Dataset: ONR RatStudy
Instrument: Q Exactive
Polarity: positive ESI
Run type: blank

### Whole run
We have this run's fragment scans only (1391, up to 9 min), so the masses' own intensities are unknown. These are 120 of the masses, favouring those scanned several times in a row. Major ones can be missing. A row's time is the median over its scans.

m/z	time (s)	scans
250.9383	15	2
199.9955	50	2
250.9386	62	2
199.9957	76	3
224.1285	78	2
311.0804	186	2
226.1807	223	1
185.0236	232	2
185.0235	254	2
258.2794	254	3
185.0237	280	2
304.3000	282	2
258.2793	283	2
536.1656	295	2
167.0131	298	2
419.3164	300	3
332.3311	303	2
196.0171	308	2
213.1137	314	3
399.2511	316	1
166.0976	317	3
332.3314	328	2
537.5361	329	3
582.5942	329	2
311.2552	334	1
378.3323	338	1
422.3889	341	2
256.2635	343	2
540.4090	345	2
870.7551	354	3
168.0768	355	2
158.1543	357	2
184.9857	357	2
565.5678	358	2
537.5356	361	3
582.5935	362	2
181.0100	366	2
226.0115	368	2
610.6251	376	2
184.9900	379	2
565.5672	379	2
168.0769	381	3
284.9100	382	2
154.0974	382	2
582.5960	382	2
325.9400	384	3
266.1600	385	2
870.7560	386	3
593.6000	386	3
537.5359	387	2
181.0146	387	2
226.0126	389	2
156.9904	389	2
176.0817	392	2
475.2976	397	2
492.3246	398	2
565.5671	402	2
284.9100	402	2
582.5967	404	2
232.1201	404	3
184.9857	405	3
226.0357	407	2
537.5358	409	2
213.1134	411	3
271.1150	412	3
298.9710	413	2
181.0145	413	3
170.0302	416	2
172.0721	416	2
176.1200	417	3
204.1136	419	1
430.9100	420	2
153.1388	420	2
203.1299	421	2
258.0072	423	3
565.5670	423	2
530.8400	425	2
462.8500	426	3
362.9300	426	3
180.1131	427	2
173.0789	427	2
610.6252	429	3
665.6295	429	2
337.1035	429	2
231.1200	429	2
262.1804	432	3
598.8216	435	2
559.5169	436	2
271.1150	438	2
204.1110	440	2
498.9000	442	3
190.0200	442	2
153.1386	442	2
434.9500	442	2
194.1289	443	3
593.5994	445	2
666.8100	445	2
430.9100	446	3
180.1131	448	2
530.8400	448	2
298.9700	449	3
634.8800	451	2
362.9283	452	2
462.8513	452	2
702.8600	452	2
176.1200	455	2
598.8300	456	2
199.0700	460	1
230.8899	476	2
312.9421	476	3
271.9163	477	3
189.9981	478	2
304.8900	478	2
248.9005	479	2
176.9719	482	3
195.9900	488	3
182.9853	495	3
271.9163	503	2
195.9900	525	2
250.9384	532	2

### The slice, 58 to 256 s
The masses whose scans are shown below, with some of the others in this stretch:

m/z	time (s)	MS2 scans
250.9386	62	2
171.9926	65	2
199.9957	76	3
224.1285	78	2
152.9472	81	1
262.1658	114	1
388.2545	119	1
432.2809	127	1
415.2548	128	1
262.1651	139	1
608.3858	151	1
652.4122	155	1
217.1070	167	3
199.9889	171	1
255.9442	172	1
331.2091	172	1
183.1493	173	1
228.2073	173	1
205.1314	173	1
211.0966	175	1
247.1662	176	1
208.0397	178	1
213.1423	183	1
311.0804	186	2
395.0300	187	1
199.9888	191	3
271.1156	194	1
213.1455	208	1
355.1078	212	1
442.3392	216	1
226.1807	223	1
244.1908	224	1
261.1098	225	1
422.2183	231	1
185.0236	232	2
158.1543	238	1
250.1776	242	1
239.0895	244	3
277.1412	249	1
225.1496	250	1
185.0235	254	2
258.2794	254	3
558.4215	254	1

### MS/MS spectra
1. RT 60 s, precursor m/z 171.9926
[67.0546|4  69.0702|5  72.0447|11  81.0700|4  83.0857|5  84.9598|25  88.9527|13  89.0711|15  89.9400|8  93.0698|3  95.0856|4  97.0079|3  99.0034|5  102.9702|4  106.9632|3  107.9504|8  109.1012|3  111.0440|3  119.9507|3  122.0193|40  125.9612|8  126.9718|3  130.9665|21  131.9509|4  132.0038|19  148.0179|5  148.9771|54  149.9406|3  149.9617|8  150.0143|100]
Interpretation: Likely inorganic or metal-containing ion.

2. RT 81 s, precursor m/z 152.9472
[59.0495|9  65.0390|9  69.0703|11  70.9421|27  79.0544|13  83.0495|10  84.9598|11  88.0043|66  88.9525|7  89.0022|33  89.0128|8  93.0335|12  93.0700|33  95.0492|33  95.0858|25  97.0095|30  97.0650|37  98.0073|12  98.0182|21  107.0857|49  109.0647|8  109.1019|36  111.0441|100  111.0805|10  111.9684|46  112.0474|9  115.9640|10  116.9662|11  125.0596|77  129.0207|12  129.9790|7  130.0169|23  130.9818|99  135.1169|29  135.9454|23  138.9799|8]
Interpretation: No annotation.

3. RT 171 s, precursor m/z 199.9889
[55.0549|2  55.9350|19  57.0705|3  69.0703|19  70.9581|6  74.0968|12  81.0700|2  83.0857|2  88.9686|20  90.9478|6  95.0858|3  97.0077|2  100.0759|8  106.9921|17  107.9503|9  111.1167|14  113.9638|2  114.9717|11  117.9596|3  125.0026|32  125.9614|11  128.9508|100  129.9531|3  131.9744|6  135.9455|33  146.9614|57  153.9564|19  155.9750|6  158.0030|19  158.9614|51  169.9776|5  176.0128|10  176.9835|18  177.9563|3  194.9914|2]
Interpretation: Likely inorganic or metal-containing ion.

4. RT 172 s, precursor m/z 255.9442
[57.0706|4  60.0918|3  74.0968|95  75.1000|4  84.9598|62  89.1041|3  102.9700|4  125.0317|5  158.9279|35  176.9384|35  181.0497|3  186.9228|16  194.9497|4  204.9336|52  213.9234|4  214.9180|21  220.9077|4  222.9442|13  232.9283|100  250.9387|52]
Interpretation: Likely inorganic or metal-containing ion.

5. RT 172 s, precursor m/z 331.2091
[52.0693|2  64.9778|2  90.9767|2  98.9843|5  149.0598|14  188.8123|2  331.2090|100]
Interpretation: Ion formula probably C15H32NaO6+. Another ion of the same compound would help confirm this.

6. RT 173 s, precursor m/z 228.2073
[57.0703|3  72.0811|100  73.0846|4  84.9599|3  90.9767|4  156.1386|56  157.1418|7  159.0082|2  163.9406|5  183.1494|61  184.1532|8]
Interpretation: Composition C12H26N3O+; not identified further.
Peak formulas, by exact mass: 72.0811: C4H10N+ loss of C8H16N2O; 156.1386: C9H18NO+ loss of C3H8N2; 183.1494: C10H19N2O+ loss of C2H7N

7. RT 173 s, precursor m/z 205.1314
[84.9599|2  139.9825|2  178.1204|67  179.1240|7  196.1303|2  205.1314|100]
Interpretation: Composition C10H18N2NaO+; not identified further.
Peak formulas, by exact mass: 178.1204: C9H17NNaO+ loss of HCN; 205.1314: C10H18N2NaO+ (precursor)

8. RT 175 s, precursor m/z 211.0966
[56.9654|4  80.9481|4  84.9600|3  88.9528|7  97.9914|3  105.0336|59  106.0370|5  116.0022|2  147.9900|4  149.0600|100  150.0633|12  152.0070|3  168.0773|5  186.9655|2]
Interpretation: Tentatively 2-(2-Hydroxyethoxy)ethyl benzoate, O=C(OCCOCCO)c1ccccc1 (C11H14O4, [M+H]+). Likely class: Benzene and substituted derivatives. This scan alone may not settle the call.
Peak formulas, by exact mass: 105.0336: C7H5O+ loss of C4H10O3; 149.0600: C9H9O2+ loss of C2H6O2
Candidates for C11H14O4 [M+H]+, with the chance of each: 2-(2-Hydroxyethoxy)ethyl benzoate, O=C(OCCOCCO)c1ccccc1 0.69; something else 0.31

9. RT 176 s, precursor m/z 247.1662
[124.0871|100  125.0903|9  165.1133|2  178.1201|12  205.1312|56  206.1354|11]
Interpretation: Possibly a dimer of the ion at 124.0871.

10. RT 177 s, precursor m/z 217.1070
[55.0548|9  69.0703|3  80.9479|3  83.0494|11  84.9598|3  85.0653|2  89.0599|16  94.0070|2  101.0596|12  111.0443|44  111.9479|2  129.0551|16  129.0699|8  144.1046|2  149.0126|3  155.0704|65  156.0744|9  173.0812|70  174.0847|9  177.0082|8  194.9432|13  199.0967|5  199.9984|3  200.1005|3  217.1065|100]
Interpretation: Tentatively Lactone G (AA-DEG), O=C1CCCCC(=O)OCCOCCO1 or a related isomer (C10H16O5, [M+H]+).
Peak formulas, by exact mass: 55.0548: C4H7+ loss of C6H10O5; 69.0703: C5H9+ loss of C5H8O5; 83.0494: C5H7O+ loss of C5H10O4; 89.0599: C4H9O2+ loss of C6H8O3; 101.0596: C5H9O2+ loss of C5H8O3; 111.0443: C6H7O2+ loss of C4H10O3; 129.0551: C6H9O3+ loss of C4H8O2; 155.0704: C8H11O3+ loss of C2H6O2; 173.0812: C8H13O4+ loss of C2H4O; 199.0967: C10H15O4+ loss of H2O; 217.1065: C10H17O5+ (precursor)
Candidates for C10H16O5 [M+H]+, with the chance of each: Lactone G (AA-DEG), O=C1CCCCC(=O)OCCOCCO1 0.49; something else 0.51

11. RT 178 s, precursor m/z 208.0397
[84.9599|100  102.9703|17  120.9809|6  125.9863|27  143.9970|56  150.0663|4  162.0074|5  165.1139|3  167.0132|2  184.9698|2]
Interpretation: Reads as calcium adduct ion (CaC7H10N3O2+).

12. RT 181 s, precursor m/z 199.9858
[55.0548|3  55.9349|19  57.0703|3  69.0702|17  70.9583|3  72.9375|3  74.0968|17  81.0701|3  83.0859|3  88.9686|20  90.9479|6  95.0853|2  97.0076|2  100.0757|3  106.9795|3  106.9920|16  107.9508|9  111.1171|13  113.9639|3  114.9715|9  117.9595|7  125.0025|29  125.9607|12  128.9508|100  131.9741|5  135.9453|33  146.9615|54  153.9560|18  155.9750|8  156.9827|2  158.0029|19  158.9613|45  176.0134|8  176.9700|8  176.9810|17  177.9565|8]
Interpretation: Likely inorganic or metal-containing ion.

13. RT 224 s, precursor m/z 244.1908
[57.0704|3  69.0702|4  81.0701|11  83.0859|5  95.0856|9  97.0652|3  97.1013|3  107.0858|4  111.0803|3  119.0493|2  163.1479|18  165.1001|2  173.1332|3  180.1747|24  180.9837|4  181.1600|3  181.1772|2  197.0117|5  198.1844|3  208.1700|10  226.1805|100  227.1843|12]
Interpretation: C13H26NO3+; most likely C13H25NO3 as [M+H]+. No structure assigned. Likely class: Fatty Acyls.
Peak formulas, by exact mass: 81.0701: C6H9+ loss of C7H17NO3; 83.0859: C6H11+ loss of C7H15NO3; 95.0856: C7H11+ loss of C6H15NO3; 107.0858: C8H11+; 163.1479: C12H19+; 180.1747: C12H22N+ loss of CH2O2 + H2O; 208.1700: C13H22NO+ loss of 2 H2O; 226.1805: C13H24NO2+ loss of H2O
Candidates for C13H25NO3 [M+H]+, with the chance of each: 13-amino-13-oxotridecanoic acid, NC(=O)CCCCCCCCCCCC(=O)O (in silico) 0.21; something else 0.79

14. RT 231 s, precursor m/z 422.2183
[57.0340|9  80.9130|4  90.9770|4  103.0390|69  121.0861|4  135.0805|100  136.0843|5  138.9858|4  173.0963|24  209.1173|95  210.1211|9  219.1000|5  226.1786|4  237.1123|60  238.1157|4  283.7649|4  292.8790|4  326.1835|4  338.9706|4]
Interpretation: C22H32NO7+; most likely C22H28O7 as [M+NH4]+. No structure assigned. Likely class: Benzene and substituted derivatives.
Peak formulas, by exact mass: 57.0340: C3H5O+; 103.0390: C4H7O3+; 135.0805: C9H11O+; 173.0963: C12H13O+; 209.1173: C12H17O3+; 237.1123: C13H17O4+ loss of C9H15NO3
Candidates for C22H28O7 [M+NH4]+, with the chance of each: CC(C)(c1ccc(OCC(O)CO)cc1)c1ccc(OCC(O)COC=O)cc1 (in silico) 0.19; CC(C)(c1ccc(OCC(O)CO)cc1)c1ccc(OCC(CO)OC=O)cc1 (in silico) 0.03; something else 0.78

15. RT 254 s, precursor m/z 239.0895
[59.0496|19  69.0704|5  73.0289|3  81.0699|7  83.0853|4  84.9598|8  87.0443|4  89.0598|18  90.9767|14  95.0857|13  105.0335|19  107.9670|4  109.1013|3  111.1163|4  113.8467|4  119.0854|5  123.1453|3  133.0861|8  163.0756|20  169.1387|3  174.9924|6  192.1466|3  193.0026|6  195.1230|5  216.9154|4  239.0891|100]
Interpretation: Composition C10H16NaO5+; not identified further. Another ion of the same compound would help confirm this.
Peak formulas, by exact mass: 59.0496: C3H7O+ loss of C7H9NaO4; 69.0704: C5H9+ loss of C5H7NaO5; 73.0289: C3H5O2+ loss of C7H11NaO3; 81.0699: C6H9+ loss of C4H7NaO5; 83.0853: C6H11+ loss of C4H5NaO5; 87.0443: C4H7O2+ loss of C6H9NaO3; 89.0598: C4H9O2+ loss of C6H7NaO3; 95.0857: C7H11+ loss of C3H5NaO5; 105.0335: C7H5O+; 109.1013: C8H13+ loss of C2H3NaO5; 111.1163: C8H15+ loss of C2HNaO5; 119.0854: C9H11+; 133.0861: C6H13O3+ loss of C4H3NaO2; 163.0756: C10H11O2+; 239.0891: C10H16NaO5+ (precursor)

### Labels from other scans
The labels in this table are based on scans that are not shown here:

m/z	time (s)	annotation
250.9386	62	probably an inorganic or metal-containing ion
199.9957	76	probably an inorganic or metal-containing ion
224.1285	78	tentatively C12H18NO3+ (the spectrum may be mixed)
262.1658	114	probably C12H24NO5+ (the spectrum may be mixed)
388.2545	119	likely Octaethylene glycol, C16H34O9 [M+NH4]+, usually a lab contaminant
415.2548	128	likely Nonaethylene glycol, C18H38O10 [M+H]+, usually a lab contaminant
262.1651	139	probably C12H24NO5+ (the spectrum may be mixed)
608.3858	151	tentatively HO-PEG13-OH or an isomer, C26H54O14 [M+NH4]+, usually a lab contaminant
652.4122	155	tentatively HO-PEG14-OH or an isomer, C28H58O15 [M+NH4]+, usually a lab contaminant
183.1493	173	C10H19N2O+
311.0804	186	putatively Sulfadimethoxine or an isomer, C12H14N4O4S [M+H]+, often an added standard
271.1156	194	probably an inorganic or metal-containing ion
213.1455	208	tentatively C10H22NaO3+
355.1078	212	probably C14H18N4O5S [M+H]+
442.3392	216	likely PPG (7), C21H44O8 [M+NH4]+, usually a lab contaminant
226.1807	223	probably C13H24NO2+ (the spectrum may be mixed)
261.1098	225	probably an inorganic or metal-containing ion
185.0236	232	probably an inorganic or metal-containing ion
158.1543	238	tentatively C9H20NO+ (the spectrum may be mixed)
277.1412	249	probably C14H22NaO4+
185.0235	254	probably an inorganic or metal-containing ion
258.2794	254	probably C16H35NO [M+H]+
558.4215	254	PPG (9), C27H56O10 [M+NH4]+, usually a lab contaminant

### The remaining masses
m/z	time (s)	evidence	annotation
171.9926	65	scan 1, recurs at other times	probably an inorganic or metal-containing ion (perhaps background, or a peak's tail)
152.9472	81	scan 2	not assigned
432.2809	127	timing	probably [M+NH4]+ of the molecule that gives 415.2548 (likely Nonaethylene glycol), usually a lab contaminant
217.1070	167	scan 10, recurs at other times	tentatively Lactone G (AA-DEG) or an isomer, C10H16O5 [M+H]+, usually a lab contaminant (perhaps background, or a peak's tail)
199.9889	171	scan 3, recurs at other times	probably an inorganic or metal-containing ion (perhaps background, or a peak's tail)
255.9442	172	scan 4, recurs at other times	probably an inorganic or metal-containing ion (perhaps background, or a peak's tail)
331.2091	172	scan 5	tentatively C15H32NaO6+
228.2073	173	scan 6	C12H26N3O+
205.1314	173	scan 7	C10H18N2NaO+
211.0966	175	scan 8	tentatively 2-(2-Hydroxyethoxy)ethyl benzoate, C11H14O4 [M+H]+, usually a lab contaminant
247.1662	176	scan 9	not assigned
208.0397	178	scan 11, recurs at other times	probably a calcium adduct ion (perhaps background, or a peak's tail)
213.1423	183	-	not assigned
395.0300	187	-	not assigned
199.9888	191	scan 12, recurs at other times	probably an inorganic or metal-containing ion (perhaps background, or a peak's tail)
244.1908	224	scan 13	probably C13H25NO3 [M+H]+
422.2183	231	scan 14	probably C22H28O7 [M+NH4]+
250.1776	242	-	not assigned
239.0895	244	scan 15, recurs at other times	probably C10H16NaO5+ (perhaps background, or a peak's tail)
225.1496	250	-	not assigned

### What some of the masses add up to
- At 128 s, 2 masses probably come from one molecule, likely Nonaethylene glycol (C18H38O10), usually a lab contaminant: 415.2548 [M+H]+ and 432.2809 [M+NH4]+.